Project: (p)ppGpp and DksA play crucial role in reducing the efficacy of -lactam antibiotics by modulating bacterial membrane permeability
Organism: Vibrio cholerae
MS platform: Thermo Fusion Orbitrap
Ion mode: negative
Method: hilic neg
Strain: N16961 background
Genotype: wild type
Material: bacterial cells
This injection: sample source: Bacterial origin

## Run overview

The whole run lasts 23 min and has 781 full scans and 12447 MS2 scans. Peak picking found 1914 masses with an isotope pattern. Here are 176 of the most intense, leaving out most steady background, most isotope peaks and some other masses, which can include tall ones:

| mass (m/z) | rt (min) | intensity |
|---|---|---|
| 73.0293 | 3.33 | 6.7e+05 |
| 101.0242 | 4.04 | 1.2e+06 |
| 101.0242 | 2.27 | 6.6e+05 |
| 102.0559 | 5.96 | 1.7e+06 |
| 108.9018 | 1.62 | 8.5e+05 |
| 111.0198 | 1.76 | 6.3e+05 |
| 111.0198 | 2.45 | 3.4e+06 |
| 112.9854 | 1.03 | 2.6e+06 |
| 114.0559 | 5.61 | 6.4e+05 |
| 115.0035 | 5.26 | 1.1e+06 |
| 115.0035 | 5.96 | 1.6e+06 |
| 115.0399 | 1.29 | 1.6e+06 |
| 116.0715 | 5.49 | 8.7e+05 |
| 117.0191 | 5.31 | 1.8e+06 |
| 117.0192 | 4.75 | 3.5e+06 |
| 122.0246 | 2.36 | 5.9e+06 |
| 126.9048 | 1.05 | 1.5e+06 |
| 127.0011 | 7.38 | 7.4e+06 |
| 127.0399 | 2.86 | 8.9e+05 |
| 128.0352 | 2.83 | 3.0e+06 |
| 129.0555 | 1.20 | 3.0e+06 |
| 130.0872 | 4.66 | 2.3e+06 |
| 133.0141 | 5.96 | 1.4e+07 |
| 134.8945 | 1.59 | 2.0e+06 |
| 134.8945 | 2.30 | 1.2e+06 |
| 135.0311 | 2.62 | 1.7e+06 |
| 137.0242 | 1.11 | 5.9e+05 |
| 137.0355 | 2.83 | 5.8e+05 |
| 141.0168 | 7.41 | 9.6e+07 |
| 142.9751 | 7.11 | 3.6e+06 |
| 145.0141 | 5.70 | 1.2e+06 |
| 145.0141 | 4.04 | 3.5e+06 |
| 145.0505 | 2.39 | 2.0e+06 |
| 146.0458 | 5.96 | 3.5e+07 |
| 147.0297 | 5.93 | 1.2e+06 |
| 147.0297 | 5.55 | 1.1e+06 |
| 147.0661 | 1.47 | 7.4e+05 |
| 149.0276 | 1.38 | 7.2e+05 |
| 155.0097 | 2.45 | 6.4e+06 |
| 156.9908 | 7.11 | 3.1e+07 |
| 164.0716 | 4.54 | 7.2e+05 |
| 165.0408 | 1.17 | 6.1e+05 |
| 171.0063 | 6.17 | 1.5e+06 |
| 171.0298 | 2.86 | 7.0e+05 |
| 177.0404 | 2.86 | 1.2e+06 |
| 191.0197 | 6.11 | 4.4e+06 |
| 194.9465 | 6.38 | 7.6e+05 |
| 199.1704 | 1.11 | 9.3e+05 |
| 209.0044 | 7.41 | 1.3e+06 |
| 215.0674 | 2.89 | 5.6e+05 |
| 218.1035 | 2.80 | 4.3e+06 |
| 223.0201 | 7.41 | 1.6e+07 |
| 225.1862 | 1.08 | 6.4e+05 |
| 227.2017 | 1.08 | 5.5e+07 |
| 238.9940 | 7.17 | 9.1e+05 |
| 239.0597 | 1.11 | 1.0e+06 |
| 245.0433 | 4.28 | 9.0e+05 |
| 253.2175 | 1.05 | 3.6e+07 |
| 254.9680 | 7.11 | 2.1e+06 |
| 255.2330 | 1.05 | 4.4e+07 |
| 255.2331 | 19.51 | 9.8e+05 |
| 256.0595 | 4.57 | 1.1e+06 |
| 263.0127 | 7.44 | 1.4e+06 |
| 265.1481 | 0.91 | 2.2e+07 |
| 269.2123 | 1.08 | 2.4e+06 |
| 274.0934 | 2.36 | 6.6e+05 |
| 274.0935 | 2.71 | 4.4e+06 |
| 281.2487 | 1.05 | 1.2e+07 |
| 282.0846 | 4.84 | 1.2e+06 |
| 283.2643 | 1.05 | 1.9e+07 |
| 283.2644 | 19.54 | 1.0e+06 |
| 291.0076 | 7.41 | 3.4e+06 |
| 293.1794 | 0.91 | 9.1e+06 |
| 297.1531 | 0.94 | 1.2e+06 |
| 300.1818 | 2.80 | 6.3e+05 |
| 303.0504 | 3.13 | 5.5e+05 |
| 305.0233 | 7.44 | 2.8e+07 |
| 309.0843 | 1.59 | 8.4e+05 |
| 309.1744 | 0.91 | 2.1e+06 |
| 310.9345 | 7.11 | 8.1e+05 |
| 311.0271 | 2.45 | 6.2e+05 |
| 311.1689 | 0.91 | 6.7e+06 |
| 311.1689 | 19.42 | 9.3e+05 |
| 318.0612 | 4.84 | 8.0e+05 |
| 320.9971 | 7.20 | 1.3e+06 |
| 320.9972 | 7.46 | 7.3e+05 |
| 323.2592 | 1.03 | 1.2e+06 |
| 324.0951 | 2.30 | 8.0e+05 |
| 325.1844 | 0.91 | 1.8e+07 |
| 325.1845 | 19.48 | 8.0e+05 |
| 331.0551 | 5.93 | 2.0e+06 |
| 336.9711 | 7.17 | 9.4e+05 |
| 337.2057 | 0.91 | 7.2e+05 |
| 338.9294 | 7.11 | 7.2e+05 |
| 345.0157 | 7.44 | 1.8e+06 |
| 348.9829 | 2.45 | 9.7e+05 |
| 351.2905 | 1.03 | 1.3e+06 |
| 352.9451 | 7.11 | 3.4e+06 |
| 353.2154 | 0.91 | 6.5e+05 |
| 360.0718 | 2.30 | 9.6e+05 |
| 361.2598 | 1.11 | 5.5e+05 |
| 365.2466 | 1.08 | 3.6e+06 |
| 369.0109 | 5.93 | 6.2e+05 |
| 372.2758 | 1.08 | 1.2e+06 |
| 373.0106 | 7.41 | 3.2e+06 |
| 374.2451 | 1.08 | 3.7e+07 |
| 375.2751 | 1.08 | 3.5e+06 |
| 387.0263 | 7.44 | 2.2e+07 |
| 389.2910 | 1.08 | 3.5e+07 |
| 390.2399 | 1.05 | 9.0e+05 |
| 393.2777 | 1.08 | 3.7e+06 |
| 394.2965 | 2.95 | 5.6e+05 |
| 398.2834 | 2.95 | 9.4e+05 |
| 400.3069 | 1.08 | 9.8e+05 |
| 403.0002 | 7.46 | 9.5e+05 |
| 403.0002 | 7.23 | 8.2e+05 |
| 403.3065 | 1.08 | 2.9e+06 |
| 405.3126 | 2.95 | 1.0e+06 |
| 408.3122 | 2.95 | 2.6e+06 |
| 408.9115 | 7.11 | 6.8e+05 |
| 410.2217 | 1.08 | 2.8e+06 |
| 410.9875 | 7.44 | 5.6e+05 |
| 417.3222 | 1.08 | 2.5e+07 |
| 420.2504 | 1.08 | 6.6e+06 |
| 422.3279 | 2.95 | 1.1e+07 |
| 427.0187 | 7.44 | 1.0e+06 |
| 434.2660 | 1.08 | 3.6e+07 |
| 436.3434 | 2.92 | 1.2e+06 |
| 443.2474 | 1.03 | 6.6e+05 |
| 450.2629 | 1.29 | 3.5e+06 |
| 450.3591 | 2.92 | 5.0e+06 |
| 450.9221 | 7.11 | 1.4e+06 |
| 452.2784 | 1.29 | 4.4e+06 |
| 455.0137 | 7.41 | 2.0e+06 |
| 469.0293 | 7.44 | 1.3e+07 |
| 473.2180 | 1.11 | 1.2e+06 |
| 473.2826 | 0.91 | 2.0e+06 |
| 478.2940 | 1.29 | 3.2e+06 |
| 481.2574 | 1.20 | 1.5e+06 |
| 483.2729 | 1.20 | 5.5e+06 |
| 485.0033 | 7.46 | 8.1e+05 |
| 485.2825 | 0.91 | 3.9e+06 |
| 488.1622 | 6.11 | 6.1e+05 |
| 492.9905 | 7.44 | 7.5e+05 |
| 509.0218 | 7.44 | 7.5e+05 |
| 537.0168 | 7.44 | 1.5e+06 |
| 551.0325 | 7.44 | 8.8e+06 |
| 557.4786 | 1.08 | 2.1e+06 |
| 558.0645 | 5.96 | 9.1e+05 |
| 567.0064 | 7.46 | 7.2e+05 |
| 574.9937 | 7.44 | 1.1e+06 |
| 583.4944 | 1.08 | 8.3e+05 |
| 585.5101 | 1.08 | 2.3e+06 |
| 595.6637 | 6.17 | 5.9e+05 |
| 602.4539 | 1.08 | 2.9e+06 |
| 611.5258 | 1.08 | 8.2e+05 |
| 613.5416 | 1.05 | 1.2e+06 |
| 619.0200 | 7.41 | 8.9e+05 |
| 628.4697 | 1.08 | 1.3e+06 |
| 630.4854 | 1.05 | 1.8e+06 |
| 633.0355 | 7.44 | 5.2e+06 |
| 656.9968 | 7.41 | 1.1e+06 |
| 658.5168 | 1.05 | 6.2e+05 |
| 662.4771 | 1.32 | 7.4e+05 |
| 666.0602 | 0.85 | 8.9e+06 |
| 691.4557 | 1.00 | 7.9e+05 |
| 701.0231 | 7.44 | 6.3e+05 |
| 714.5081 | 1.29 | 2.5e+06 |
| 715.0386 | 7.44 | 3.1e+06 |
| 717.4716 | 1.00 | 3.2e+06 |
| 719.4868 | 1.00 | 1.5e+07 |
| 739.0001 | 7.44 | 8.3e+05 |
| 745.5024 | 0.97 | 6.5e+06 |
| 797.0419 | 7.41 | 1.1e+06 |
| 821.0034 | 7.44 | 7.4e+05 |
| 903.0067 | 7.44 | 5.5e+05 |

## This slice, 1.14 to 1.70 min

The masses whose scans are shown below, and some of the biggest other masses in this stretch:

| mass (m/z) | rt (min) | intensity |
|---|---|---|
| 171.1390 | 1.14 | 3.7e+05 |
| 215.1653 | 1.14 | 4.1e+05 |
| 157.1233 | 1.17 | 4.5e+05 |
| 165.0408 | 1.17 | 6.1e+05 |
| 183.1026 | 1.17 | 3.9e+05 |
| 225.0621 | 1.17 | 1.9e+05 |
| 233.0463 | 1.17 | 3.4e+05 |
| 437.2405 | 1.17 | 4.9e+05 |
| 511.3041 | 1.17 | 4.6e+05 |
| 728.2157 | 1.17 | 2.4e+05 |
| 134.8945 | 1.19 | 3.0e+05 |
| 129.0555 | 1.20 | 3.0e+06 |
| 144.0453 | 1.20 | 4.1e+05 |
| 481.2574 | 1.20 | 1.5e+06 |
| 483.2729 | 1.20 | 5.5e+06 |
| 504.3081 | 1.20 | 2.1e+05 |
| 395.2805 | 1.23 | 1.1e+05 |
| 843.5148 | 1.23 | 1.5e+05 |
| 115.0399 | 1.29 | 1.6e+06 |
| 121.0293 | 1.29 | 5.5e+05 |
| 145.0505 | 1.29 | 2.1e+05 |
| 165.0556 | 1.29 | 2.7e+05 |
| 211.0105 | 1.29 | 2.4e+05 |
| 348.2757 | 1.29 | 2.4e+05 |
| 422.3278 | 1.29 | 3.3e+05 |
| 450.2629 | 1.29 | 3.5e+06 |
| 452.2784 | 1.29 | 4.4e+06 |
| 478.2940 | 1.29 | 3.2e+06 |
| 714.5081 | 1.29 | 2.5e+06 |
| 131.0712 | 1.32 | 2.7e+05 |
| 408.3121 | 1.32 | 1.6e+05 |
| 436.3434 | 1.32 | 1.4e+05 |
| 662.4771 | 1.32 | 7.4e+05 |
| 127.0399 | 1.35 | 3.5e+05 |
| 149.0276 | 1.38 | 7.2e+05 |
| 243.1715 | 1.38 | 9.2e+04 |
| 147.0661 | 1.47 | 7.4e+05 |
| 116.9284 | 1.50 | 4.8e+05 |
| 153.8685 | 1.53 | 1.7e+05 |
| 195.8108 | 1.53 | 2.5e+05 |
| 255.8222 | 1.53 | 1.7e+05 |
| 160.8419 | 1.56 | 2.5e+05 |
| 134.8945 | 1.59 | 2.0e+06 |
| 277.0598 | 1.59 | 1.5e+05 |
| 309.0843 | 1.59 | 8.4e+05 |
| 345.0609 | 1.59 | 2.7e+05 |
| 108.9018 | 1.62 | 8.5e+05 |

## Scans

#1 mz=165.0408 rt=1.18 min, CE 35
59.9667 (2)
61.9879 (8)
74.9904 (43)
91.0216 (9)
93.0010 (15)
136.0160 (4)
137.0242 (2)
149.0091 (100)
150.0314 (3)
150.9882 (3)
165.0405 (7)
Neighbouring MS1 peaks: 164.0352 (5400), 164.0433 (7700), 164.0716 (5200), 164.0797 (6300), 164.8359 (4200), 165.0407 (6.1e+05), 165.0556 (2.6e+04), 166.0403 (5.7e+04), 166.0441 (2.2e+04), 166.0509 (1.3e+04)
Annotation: Best ion formula, uncertain: C5H9O6-. A better scan would help confirm this.

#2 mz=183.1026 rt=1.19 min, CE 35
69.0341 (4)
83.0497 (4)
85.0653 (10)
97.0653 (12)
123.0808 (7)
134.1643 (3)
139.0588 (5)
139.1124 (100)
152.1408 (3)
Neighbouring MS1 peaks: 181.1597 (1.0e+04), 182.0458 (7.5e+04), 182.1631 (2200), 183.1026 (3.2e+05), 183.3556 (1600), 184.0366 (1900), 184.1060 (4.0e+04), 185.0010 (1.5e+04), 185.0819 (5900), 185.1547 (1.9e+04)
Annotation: Ion C10H15O3-, likely [M-H]- of C10H16O3; structure open.

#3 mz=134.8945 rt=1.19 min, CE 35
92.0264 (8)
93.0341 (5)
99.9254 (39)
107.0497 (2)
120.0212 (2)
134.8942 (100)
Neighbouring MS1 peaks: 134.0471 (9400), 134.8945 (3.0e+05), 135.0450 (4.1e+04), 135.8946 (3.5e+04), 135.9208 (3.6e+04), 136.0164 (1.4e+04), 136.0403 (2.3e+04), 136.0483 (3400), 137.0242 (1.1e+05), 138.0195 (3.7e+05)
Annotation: No confident match or formula.

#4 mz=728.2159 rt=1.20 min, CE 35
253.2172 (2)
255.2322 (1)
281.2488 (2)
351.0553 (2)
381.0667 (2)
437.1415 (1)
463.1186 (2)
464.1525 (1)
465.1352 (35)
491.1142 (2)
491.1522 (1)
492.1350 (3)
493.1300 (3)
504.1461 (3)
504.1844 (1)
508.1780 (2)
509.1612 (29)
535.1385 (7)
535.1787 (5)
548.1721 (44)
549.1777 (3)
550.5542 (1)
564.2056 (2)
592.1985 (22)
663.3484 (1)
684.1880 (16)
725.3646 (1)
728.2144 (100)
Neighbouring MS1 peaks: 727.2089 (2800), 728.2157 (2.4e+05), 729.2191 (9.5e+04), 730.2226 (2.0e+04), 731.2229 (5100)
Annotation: Tentative formulas, best first: C30H38N3O18-, score 0.16.

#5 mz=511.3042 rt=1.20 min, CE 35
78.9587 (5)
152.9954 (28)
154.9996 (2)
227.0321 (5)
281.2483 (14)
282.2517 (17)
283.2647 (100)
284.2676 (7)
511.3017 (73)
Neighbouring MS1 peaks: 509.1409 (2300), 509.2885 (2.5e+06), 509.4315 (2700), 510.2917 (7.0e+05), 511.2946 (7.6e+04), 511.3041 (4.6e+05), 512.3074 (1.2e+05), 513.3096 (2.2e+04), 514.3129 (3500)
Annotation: [M-H]- of LPG 18:0, C24H49O9P (rule-based lipid annotation). The spectrum gives chain length, not branching or attachment site.

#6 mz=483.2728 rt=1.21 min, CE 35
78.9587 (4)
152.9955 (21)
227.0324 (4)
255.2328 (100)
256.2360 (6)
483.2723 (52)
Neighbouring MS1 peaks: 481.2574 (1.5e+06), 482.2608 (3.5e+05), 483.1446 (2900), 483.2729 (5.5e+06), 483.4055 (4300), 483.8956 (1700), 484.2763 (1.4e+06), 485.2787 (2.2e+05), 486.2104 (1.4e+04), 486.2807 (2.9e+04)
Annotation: [M-H]- of LPG 16:0, C22H45O9P (rule-based lipid annotation).

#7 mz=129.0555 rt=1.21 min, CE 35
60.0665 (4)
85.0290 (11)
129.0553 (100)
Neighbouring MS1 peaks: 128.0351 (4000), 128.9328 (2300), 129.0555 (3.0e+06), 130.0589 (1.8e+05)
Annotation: Composition C6H9O3-; not identified further. A better scan would help confirm this.

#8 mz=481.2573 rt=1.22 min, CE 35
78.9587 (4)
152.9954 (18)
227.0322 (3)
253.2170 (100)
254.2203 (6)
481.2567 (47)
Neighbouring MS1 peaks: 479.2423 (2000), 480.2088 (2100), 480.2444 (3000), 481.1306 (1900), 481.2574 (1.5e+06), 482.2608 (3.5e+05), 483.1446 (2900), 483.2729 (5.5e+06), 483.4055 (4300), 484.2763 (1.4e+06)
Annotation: lysophosphatidylglycerol; LPG 16:1; C22H43O9P; [M-H]-.

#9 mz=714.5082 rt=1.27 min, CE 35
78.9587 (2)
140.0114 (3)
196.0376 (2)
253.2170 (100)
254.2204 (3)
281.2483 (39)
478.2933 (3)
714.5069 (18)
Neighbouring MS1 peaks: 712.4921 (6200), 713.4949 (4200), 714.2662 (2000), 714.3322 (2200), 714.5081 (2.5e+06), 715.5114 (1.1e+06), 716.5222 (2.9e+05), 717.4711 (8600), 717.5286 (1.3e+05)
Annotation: PE 16:1_18:1, C39H74NO8P, [M-H]-; phosphatidylethanolamine by its class-specific fragments. Chain lengths come from the fragments; sn-positions and double-bond positions are open.

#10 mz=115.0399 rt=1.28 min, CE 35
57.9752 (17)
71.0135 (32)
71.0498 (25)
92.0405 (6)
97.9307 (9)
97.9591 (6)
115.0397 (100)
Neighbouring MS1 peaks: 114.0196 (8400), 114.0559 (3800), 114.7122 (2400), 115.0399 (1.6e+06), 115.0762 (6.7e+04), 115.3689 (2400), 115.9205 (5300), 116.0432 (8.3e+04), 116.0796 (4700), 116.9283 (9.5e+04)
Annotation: Ion C5H7O3-, likely [M-H]- of C5H8O3; structure open.
Candidates for C5H8O3 [M-H]-, with the chance of each:
- 3-hydroxycyclobutane-1-carboxylic acid, O=C(O)C1CC(O)C1: 0.08
- 3-hydroxy-2-methylidenebutanoic acid, C=C(C(=O)O)C(C)O: 0.07
- 2,3-dimethyloxirane-2-carboxylic acid, CC1OC1(C)C(=O)O: 0.05
- 4-methyloxetane-2-carboxylic acid, CC1CC(C(=O)O)O1: 0.04
- something else: 0.76

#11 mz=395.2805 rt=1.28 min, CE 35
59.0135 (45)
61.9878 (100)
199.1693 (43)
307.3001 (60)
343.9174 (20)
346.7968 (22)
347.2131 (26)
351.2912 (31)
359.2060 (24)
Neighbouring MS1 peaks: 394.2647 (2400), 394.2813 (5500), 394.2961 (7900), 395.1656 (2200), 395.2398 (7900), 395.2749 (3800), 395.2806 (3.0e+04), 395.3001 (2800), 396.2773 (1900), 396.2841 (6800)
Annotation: Best ion formula, uncertain: C23H39O5-. Some main peaks are unassigned, so the spectrum may be mixed.

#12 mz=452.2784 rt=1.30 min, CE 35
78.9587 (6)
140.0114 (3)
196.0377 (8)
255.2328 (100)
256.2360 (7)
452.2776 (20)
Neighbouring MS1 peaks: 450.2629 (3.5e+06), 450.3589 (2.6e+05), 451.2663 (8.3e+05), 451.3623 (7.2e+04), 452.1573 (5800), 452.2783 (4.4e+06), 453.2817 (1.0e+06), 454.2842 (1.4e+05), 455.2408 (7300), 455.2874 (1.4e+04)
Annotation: Level 3: LPE 16:0 | C21H44NO7P | [M-H]-. Branching and the place of the chain on the backbone are not determined.

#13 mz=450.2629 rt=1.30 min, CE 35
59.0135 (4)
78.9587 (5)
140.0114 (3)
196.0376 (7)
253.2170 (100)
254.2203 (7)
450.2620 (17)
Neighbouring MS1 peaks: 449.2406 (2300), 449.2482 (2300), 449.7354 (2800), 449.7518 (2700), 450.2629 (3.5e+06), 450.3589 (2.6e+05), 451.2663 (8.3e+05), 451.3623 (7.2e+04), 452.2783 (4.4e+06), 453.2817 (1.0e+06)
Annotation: Level 3: LPE 16:1 | C21H42NO7P | [M-H]-. Double-bond position and branching are not determined.

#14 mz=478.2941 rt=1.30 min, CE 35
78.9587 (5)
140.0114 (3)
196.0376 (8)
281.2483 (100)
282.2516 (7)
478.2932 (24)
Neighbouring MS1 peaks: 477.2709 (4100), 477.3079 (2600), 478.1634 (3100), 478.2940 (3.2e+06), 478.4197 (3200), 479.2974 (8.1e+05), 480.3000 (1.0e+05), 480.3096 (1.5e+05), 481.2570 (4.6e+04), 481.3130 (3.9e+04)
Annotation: Lipid: LPE 18:1 (C23H46NO7P, [M-H]-). The chain is known only by its carbons and double bonds.

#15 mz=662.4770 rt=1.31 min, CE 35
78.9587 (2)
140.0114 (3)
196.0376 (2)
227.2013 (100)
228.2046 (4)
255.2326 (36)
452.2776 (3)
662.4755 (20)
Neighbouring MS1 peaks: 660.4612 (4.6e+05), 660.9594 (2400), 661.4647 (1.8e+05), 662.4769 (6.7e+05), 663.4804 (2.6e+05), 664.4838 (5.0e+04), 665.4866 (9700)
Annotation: phosphatidylethanolamine; PE 14:0_16:0; C35H70NO8P; [M-H]-.

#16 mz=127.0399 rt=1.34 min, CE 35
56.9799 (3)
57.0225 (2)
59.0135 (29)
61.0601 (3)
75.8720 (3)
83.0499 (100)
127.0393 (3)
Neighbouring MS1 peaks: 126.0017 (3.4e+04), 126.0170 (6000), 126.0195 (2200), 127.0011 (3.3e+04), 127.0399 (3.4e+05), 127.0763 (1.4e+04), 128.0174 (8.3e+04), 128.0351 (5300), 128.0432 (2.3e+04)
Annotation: Composition C6H7O3-; not identified further.

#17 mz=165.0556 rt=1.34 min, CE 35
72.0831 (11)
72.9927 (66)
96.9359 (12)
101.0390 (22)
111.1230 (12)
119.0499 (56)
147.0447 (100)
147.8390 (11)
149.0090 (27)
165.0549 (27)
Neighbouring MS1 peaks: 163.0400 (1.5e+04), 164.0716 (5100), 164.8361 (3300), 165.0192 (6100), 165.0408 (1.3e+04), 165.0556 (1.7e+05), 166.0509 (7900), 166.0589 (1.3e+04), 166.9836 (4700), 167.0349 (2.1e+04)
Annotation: Composition C9H9O3-; not identified further.

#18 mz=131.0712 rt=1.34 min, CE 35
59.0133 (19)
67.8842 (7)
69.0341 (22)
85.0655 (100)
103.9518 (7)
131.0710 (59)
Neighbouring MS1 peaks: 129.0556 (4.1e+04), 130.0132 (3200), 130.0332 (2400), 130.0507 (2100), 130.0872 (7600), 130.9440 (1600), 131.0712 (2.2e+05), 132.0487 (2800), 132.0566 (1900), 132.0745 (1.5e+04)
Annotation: Composition C6H11O3-; not identified further.

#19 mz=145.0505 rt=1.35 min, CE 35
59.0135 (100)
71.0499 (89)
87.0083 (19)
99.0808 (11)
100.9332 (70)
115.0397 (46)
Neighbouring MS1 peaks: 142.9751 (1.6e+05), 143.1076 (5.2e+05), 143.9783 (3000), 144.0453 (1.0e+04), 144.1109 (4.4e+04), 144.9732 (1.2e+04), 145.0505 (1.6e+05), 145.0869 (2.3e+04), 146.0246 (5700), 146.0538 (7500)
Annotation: Composition C6H9O4-; not identified further.

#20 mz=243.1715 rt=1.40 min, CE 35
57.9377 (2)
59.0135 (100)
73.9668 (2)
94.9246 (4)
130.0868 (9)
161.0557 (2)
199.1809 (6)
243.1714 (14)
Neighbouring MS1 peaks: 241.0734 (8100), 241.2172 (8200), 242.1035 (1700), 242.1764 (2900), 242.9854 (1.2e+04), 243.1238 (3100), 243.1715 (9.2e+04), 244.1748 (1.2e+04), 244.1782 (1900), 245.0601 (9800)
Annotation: Ion C12H23N2O3-, likely [M-H]- of C12H24N2O3; structure open.

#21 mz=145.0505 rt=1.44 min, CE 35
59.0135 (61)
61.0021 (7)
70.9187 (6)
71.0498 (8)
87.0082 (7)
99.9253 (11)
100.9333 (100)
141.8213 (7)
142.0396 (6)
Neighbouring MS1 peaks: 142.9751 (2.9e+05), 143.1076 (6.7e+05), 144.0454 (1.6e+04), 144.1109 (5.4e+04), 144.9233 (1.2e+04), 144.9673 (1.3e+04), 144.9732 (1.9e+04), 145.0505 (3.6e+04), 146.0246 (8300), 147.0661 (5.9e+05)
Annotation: Composition C6H9O4-; not identified further. Some main peaks are unassigned, so the spectrum may be mixed. The spectrum may be mixed.

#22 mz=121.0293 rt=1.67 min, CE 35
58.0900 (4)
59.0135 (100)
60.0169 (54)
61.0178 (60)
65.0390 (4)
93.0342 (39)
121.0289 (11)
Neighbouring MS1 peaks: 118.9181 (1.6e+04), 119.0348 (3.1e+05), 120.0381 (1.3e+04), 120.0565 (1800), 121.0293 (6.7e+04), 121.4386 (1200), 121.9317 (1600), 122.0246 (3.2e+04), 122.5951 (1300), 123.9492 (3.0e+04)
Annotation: Precursor loses CO to 93.0342. Ion C7H5O2-, likely [M-H]- of C7H6O2; structure open.

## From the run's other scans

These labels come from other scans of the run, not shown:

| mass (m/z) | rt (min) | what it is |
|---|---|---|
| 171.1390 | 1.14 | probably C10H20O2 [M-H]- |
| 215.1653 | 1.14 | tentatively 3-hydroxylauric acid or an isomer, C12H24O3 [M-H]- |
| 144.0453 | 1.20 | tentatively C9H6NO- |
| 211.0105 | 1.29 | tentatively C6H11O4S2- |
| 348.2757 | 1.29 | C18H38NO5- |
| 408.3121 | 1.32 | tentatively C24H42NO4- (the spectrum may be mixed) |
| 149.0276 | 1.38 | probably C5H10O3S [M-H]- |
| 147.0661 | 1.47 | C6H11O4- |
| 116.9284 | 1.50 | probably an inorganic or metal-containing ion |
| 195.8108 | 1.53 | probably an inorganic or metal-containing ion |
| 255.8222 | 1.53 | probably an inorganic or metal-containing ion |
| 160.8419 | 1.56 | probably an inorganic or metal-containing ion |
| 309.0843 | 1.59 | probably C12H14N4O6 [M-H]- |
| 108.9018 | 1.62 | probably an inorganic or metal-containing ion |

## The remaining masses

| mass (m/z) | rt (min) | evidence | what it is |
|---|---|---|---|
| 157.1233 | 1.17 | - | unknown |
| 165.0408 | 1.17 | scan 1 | tentatively C5H9O6- |
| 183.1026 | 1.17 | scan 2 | probably C10H16O3 [M-H]- |
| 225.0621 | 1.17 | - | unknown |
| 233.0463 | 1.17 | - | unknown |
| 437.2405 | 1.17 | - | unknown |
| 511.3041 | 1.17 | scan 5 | LPG 18:0, C24H49O9P [M-H]- |
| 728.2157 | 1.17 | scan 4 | unknown |
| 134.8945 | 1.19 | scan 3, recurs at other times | unknown (perhaps background, or a peak's tail) |
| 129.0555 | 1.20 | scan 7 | probably C6H9O3- |
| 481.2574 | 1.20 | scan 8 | LPG 16:1, C22H43O9P [M-H]- |
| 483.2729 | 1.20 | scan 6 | LPG 16:0, C22H45O9P [M-H]- |
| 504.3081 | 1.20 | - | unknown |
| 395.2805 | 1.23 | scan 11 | tentatively C23H39O5- (the spectrum may be mixed) |
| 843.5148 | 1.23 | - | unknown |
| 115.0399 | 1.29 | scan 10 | probably C5H8O3 [M-H]- |
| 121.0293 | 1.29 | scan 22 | probably C7H6O2 [M-H]- |
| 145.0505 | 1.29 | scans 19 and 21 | C6H9O4- |
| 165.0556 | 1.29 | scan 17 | C9H9O3- |
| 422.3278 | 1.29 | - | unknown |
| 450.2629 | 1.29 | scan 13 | LPE 16:1, C21H42NO7P [M-H]- |
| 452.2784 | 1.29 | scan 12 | LPE 16:0, C21H44NO7P [M-H]- |
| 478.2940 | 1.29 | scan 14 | LPE 18:1, C23H46NO7P [M-H]- |
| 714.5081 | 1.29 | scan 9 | PE 16:1_18:1, C39H74NO8P [M-H]- |
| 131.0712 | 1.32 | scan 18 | C6H11O3- |
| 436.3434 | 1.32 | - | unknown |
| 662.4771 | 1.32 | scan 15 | PE 14:0_16:0, C35H70NO8P [M-H]- |
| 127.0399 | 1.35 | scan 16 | C6H7O3- |
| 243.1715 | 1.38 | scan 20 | probably C12H24N2O3 [M-H]- |
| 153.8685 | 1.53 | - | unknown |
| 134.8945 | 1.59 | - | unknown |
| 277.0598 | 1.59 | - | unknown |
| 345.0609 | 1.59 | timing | probably [M+Cl]- of the molecule that gives 309.0843 (C12H14N4O6) |

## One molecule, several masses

- At 1.59 min, 2 masses probably come from one molecule, C12H14N4O6: 309.0843 [M-H]- and 345.0609 [M+Cl]-.